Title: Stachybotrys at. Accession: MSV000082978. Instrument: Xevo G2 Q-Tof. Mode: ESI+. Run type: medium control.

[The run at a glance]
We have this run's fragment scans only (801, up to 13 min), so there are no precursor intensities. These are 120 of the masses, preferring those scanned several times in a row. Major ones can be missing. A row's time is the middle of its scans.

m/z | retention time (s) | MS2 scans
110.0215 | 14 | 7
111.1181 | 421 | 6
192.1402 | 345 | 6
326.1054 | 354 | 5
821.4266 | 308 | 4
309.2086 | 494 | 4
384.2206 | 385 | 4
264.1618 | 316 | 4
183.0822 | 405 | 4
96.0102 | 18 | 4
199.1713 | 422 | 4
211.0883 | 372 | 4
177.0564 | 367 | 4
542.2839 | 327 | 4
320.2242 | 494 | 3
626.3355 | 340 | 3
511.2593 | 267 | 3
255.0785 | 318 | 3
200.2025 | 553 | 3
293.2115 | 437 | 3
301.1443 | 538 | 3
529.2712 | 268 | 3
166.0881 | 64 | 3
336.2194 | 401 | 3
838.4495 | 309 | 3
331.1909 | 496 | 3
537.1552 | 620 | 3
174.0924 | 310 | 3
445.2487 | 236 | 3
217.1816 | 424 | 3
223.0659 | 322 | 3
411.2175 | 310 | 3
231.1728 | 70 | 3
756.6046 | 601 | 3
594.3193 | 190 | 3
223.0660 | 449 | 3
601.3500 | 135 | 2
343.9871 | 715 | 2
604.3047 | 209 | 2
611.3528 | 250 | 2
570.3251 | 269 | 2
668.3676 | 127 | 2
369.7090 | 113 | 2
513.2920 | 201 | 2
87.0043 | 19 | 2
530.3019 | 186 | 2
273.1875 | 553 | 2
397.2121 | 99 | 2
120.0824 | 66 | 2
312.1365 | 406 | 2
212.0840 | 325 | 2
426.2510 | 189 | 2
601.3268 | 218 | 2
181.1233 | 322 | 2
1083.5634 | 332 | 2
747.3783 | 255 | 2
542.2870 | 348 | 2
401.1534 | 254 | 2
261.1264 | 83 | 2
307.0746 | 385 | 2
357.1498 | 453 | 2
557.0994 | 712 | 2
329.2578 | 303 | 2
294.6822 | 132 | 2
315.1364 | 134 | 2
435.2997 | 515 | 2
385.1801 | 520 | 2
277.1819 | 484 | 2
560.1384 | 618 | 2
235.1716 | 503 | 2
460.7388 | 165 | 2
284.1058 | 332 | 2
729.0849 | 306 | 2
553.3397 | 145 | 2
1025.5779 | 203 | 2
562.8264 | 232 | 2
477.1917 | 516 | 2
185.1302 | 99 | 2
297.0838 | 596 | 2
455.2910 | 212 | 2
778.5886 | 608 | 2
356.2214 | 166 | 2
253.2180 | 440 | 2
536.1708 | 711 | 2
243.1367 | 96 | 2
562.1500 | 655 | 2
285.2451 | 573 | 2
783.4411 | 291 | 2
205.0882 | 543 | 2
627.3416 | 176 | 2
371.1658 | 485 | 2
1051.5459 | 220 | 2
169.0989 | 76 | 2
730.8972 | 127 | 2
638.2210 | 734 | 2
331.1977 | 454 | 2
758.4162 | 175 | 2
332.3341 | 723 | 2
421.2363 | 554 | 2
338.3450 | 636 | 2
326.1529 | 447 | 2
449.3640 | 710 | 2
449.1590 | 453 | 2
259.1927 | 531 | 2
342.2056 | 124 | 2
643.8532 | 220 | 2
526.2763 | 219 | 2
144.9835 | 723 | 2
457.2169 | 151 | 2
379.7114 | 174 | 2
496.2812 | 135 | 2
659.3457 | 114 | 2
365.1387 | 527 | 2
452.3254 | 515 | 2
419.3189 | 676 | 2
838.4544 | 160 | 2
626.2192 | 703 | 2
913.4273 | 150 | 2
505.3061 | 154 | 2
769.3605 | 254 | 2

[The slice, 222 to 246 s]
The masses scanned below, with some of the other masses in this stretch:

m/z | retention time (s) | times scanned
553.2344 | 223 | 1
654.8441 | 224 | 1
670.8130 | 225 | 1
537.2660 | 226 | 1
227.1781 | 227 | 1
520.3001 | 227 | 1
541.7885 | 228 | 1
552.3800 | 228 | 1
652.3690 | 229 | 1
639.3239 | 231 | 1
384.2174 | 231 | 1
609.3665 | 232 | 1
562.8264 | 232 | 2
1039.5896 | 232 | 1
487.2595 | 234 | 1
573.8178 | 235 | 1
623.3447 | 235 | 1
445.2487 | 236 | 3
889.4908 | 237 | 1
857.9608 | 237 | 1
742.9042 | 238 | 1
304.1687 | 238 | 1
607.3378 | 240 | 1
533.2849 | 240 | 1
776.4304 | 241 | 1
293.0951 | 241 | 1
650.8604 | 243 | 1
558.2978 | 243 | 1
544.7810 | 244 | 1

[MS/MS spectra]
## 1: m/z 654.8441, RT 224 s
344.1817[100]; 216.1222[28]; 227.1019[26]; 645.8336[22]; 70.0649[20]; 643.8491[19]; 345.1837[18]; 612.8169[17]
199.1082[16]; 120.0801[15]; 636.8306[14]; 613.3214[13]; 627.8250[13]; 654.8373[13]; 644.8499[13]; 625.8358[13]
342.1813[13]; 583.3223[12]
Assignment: Precursor loses HCN to 627.8250. Low-mass fragments fit 120.0801 C8H10N+, 70.0649 C4H8N+. Formula: undetermined. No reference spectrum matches.

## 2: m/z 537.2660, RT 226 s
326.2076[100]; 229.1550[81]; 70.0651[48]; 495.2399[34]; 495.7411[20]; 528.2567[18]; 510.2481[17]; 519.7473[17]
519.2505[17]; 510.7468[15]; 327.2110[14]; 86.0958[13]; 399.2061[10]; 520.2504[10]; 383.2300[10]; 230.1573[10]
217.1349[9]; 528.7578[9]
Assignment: Precursor loses H2O to 519.2505, HCN to 510.2481. Low-mass fragments fit 86.0958 C5H12N+, 70.0651 C4H8N+. Formula: undetermined. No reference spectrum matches.

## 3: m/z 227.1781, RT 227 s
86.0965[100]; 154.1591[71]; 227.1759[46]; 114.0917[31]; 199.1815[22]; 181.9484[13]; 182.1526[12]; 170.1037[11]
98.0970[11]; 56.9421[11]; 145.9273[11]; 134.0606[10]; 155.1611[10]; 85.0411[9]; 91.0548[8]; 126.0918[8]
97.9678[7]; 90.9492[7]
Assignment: Ion C12H23N2O2+, likely [M+H]+ of C12H22N2O2; structure open. Class: Carboxylic acids and derivatives.
Peaks: m/z 86.0965 C5H12N+ loss of C7H11NO2 | m/z 91.0548 C7H7+ | m/z 98.0970 C6H12N+ loss of C6H11NO2 | m/z 114.0917 C6H12NO+ loss of C6H11NO | m/z 126.0918 C7H12NO+ loss of C5H11NO | m/z 154.1591 C10H20N+ loss of C2H3NO2 | m/z 182.1526 C11H20NO+ loss of CH3NO | m/z 199.1815 C11H23N2O+ loss of CO | m/z 227.1759 precursor
Ranked candidates: Cyclo(L-leucyl-leucyl), CC(C)CC1NC(=O)C(CC(C)C)NC1=O as [M+H]+ 0.31 | Cyclo-(Leu-Ile), CCC(C)C1N=C(O)C(CC(C)C)N=C1O as [M+H]+ 0.07 | Leucylleucine, CC(C)CC(N)C(=O)NC(CC(C)C)C(=O)O as [M+H-H2O]+ 0.05 | not listed 0.57

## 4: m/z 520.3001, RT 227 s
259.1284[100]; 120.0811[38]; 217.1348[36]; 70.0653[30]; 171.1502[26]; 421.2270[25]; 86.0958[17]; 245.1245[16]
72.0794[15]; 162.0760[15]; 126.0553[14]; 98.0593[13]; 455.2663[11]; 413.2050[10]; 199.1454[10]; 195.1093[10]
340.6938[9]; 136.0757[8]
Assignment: Low-mass fragments fit 171.1502 C9H19N2O+, 126.0553 C6H8NO2+, 120.0811 C8H10N+, 86.0958 C5H12N+, 70.0653 C4H8N+. Formula: undetermined. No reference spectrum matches.

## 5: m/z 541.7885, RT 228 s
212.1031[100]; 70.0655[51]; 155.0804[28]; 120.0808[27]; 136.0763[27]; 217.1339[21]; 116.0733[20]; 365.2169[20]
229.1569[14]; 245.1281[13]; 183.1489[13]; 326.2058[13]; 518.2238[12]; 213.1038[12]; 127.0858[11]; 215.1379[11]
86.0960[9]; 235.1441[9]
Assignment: Low-mass fragments fit 136.0763 C8H10NO+, 120.0808 C8H10N+, 86.0960 C5H12N+, 70.0655 C4H8N+. Formula: undetermined. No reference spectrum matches.

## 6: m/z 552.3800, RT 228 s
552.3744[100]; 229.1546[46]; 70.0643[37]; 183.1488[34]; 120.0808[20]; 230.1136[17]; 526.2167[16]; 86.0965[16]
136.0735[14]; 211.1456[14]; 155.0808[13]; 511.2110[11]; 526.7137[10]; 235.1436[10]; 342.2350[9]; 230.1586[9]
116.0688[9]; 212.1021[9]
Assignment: Ion C28H50N5O6+, likely [M+H]+ of C28H49N5O6; structure open.
Peaks: m/z 70.0643 C4H8N+ | m/z 86.0965 C5H12N+ | m/z 120.0808 C8H10N+ | m/z 155.0808 C7H11N2O2+ | m/z 183.1488 C10H19N2O+ | m/z 212.1021 C9H14N3O3+ | m/z 229.1546 C11H21N2O3+ | m/z 230.1136 C9H16N3O4+ | m/z 235.1436 C13H19N2O2+ | m/z 342.2350 C12H32N5O6+ | m/z 552.3744 precursor
Ranked candidates for C28H49N5O6 [M+H]+: CCC(C)C(N)C(=O)N1CCCC1C(=O)NC(C(=O)N1CCCC1C(=O)NC(C(=O)O)C(C)CC)C(C)CC (in silico) 0.15 | CC(C)CC(N)C(=O)N1CCCC1C(=O)NC(CC(C)C)C(=O)N1CCCC1C(=O)NC(CC(C)C)C(=O)O 0.07 | not listed 0.78

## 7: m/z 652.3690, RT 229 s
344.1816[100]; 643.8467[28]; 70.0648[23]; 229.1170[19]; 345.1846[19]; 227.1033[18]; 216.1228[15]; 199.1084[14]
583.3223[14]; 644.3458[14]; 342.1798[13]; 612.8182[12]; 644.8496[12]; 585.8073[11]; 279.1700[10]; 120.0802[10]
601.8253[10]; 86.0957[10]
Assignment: Tentative composition C30H50N7O9+. This spectrum alone may not be enough to confirm it.
Peaks: m/z 70.0648 C4H8N+ | m/z 86.0957 C5H12N+ | m/z 120.0802 C8H10N+ | m/z 199.1084 C9H15N2O3+ | m/z 229.1170 C10H17N2O4+ | m/z 279.1700 C15H23N2O3+ | m/z 342.1798 C19H24N3O3+

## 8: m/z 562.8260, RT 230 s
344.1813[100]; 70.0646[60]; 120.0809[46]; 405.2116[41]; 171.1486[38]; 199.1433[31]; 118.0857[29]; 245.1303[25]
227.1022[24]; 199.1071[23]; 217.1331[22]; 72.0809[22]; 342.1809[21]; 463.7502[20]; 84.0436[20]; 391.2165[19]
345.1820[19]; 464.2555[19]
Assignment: Low-mass fragments fit 120.0809 C8H10N+, 118.0857 C5H12NO2+, 72.0809 C4H10N+, 70.0646 C4H8N+. Formula: undetermined. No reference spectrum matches.

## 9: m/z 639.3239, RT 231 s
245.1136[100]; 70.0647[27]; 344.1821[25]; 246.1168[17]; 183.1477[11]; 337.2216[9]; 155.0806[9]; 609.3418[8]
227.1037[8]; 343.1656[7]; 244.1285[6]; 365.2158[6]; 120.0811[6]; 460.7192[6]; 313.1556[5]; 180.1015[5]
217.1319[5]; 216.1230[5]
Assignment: Low-mass fragments fit 120.0811 C8H10N+, 70.0647 C4H8N+. Formula: undetermined. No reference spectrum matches.

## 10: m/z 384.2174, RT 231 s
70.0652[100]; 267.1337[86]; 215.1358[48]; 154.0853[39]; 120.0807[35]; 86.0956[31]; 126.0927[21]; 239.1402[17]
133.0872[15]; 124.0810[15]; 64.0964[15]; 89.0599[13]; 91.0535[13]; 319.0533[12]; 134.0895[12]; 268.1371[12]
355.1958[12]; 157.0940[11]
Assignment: Tentative composition C18H30N3O6+. This spectrum alone may not be enough to confirm it.
Peaks: m/z 70.0652 C4H8N+ | m/z 86.0956 C5H12N+ | m/z 89.0599 C4H9O2+ | m/z 91.0535 C7H7+ | m/z 120.0807 C8H10N+ | m/z 154.0853 C8H12NO2+ | m/z 239.1402 C12H19N2O3+ loss of C6H11NO3 | m/z 267.1337 C13H19N2O4+ loss of C5H11NO2

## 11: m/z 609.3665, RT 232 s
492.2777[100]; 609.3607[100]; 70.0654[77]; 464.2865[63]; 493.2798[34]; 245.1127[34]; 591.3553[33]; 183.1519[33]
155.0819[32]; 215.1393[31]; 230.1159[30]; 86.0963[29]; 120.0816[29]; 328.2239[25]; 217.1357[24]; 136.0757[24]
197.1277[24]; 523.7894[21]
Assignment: Tentative composition C29H49N6O8+.
Peaks: m/z 70.0654 C4H8N+ | m/z 86.0963 C5H12N+ | m/z 120.0816 C8H10N+ | m/z 136.0757 C8H10NO+ | m/z 155.0819 C7H11N2O2+ | m/z 197.1277 C10H17N2O2+ | m/z 215.1393 C10H19N2O3+ | m/z 328.2239 C16H30N3O4+ | m/z 464.2865 C23H38N5O5+ loss of C6H11NO3 | m/z 492.2777 C24H38N5O6+ loss of C5H11NO2 | m/z 609.3607 precursor

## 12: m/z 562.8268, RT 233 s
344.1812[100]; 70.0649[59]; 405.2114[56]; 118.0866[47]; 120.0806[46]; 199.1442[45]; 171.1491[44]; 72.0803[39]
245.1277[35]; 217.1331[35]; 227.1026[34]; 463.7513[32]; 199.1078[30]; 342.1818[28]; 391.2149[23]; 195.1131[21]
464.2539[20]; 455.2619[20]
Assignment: Low-mass fragments fit 120.0806 C8H10N+, 118.0866 C5H12NO2+, 72.0803 C4H10N+, 70.0649 C4H8N+. Formula: undetermined. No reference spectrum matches.

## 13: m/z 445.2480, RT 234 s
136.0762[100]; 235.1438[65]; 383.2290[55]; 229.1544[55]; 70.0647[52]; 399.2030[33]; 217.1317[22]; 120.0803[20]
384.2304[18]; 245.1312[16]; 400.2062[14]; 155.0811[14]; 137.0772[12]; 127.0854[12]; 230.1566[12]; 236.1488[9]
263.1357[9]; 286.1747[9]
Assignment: Precursor loses C2H6O to 399.2030. Low-mass fragments fit 136.0762 C8H10NO+, 120.0803 C8H10N+, 70.0647 C4H8N+. Formula: undetermined. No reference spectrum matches.

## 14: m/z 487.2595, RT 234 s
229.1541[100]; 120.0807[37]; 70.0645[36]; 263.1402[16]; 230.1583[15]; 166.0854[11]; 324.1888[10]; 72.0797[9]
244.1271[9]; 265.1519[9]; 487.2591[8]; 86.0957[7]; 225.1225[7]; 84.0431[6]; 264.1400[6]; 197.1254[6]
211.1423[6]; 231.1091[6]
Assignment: Ion C25H35N4O6+, likely [M+H]+ of C25H34N4O6; structure open.
Peaks: m/z 70.0645 C4H8N+ | m/z 72.0797 C4H10N+ | m/z 86.0957 C5H12N+ | m/z 120.0807 C8H10N+ | m/z 166.0854 C9H12NO2+ | m/z 197.1254 C5H17N4O4+ | m/z 225.1225 C11H17N2O3+ | m/z 229.1541 C11H21N2O3+ | m/z 231.1091 C8H15N4O4+ | m/z 263.1402 C14H19N2O3+ | m/z 487.2591 precursor

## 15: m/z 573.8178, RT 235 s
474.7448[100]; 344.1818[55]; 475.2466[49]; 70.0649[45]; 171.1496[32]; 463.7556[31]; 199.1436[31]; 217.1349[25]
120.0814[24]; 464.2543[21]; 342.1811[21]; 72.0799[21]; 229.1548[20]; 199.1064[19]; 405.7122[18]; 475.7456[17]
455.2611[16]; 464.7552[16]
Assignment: Low-mass fragments fit 171.1496 C9H19N2O+, 120.0814 C8H10N+, 72.0799 C4H10N+, 70.0649 C4H8N+. Formula: undetermined. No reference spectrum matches.

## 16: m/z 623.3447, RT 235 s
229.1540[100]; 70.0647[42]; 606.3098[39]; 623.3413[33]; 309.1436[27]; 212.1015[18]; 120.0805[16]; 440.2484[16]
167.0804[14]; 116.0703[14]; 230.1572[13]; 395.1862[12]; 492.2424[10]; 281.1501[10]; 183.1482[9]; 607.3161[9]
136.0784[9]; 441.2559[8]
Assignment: Tentative composition C29H47N6O9+.
Peaks: m/z 70.0647 C4H8N+ | m/z 116.0703 C5H10NO2+ | m/z 120.0805 C8H10N+ | m/z 167.0804 C8H11N2O2+ | m/z 183.1482 C10H19N2O+ | m/z 229.1540 C11H21N2O3+ | m/z 395.1862 C13H27N6O8+ | m/z 440.2484 C20H34N5O6+ loss of C9H13NO3 | m/z 441.2559 C17H37N4O9+ loss of C12H10N2 | m/z 492.2424 C23H34N5O7+ loss of C6H13NO2 | m/z 606.3098 C29H44N5O9+ loss of NH3 | m/z 623.3413 precursor

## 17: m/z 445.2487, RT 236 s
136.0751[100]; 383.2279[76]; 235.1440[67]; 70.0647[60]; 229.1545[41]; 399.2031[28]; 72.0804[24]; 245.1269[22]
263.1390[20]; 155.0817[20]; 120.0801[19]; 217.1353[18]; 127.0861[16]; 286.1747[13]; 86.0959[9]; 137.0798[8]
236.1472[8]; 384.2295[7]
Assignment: Precursor loses C2H6O to 399.2031. Low-mass fragments fit 120.0801 C8H10N+, 86.0959 C5H12N+, 72.0804 C4H10N+, 70.0647 C4H8N+. Tentative formulas, best first: C23H33N4O5+, score 0.15. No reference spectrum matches.

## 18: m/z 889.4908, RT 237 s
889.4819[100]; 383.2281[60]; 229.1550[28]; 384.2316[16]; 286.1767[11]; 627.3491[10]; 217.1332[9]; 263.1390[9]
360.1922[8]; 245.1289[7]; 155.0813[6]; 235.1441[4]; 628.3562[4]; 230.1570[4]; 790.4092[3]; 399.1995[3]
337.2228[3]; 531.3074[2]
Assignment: [M+H]+ of C46H64N8O10; a weak lead is CCC(C)C(NC(=O)C1CCCN1C(=O)CNC(=O)C1CCCN1C(=O)C(Cc1ccccc1)NC(=O)C1CCCN1C(=O)C(Cc1ccc(O)cc1)NC(=O)C(N)C(C)C)C(=O)O or something close to it. Class: Carboxylic acids and derivatives.
Peaks: m/z 155.0813 C7H11N2O2+ | m/z 217.1332 C13H17N2O+ | m/z 229.1550 C11H21N2O3+ | m/z 235.1441 C13H19N2O2+ | m/z 245.1289 C14H17N2O2+ | m/z 263.1390 C14H19N2O3+ | m/z 790.4092 C41H56N7O9+ loss of C5H9NO | m/z 889.4819 precursor
Ranked candidates for C46H64N8O10 [M+H]+: CCC(C)C(NC(=O)C1CCCN1C(=O)CNC(=O)C1CCCN1C(=O)C(Cc1ccccc1)NC(=O)C1CCCN1C(=O)C(Cc1ccc(O)cc1)NC(=O)C(N)C(C)C)C(=O)O 0.38 | not listed 0.62

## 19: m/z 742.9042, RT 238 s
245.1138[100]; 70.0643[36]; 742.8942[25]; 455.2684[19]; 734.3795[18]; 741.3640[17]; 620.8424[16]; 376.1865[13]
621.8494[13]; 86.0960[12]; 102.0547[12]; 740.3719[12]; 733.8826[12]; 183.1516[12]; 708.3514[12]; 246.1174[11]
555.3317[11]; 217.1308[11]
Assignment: Low-mass fragments fit 102.0547 C4H8NO2+, 86.0960 C5H12N+, 70.0643 C4H8N+. Formula: undetermined. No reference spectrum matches.

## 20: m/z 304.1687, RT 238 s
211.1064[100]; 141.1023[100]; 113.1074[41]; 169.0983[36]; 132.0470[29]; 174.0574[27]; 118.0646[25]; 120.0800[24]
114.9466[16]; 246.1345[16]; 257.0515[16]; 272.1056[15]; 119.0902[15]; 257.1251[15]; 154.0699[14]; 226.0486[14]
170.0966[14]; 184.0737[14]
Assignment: Tentative composition C16H22N3O3+.

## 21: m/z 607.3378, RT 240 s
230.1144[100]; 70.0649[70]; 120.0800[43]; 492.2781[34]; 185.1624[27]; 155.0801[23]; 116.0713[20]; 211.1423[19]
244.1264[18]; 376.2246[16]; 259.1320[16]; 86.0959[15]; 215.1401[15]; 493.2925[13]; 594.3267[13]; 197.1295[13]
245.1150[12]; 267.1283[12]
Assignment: Low-mass fragments fit 120.0800 C8H10N+, 116.0713 C5H10NO2+, 86.0959 C5H12N+, 70.0649 C4H8N+. Formula: undetermined. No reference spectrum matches.

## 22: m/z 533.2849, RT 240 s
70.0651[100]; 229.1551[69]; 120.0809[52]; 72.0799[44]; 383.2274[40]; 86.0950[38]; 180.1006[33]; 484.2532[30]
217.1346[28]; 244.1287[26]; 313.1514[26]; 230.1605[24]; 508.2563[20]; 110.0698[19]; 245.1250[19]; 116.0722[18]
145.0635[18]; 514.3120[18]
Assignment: Low-mass fragments fit 120.0809 C8H10N+, 72.0799 C4H10N+, 70.0651 C4H8N+. Formula: undetermined. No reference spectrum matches.

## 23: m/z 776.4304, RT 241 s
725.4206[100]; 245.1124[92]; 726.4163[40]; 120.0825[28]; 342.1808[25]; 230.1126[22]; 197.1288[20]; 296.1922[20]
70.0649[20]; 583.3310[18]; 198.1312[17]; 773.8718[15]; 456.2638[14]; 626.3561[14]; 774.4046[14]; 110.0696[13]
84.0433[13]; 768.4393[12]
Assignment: Low-mass fragments fit 70.0649 C4H8N+. Formula: undetermined. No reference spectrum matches.

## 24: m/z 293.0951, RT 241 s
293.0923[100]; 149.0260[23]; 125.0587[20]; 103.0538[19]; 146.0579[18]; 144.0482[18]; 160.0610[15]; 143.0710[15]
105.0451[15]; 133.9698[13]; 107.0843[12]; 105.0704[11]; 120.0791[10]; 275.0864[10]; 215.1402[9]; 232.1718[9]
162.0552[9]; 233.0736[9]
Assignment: Tentative composition C17H13N2O3+. This scan alone may not settle the call.

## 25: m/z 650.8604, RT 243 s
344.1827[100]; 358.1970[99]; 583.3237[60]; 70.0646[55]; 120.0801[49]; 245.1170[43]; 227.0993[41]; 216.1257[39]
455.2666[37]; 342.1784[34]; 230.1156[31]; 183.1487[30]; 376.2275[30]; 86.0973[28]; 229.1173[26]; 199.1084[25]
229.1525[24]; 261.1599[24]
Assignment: Low-mass fragments fit 120.0801 C8H10N+, 86.0973 C5H12N+, 70.0646 C4H8N+. Formula: undetermined. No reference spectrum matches.

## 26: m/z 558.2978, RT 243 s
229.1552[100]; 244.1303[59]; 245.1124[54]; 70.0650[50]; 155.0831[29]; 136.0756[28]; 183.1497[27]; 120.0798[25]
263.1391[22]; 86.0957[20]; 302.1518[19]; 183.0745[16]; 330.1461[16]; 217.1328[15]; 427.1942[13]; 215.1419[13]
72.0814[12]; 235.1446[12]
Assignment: Low-mass fragments fit 86.0957 C5H12N+, 72.0814 C4H10N+, 70.0650 C4H8N+. Formula: undetermined. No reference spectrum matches.

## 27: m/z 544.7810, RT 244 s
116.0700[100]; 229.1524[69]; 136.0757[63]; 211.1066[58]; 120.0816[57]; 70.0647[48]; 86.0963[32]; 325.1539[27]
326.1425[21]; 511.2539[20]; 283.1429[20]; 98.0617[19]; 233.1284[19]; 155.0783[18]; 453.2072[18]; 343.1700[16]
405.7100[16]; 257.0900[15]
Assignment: Low-mass fragments fit 120.0816 C8H10N+, 116.0700 C5H10NO2+, 86.0963 C5H12N+, 70.0647 C4H8N+. Formula: undetermined. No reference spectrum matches.

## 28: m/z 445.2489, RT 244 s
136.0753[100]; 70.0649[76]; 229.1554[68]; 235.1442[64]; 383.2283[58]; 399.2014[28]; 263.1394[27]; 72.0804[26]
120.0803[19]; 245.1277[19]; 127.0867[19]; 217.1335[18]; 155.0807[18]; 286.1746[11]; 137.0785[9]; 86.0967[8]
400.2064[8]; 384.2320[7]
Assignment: Precursor loses C2H6O to 399.2014. Low-mass fragments fit 120.0803 C8H10N+, 86.0967 C5H12N+, 72.0804 C4H10N+, 70.0649 C4H8N+. Tentative formulas, best first: C23H33N4O5+, score 0.18. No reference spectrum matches.

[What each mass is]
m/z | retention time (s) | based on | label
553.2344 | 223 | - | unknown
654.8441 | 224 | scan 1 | unknown
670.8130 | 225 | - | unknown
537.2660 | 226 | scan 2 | unknown
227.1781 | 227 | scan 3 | probably C12H22N2O2 [M+H]+
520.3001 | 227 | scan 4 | unknown
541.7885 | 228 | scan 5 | unknown
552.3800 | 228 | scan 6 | probably C28H49N5O6 [M+H]+
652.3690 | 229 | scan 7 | tentatively C30H50N7O9+
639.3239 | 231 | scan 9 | unknown
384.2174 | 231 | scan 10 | tentatively C18H30N3O6+
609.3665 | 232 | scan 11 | tentatively C29H49N6O8+
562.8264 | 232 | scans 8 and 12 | unknown
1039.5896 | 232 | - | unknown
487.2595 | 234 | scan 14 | probably C25H34N4O6 [M+H]+
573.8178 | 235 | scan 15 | unknown
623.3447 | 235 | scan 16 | tentatively C29H47N6O9+
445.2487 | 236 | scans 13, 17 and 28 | unknown
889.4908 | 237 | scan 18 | tentatively CCC(C)C(NC(=O)C1CCCN1C(=O)CNC(=O)C1CCCN1C(=O)C(Cc1ccccc1)NC(=O)C1CCCN1C(=O)C(Cc1ccc(O)cc1)NC(=O)C(N)C(C)C)C(=O)O or an isomer, C46H64N8O10 [M+H]+
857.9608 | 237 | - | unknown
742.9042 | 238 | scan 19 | unknown
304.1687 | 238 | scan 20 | tentatively C16H22N3O3+
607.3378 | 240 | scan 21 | unknown
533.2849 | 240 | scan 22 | unknown
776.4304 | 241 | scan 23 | unknown
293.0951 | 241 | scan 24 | tentatively C17H13N2O3+
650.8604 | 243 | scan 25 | unknown
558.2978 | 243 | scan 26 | unknown
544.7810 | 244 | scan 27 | unknown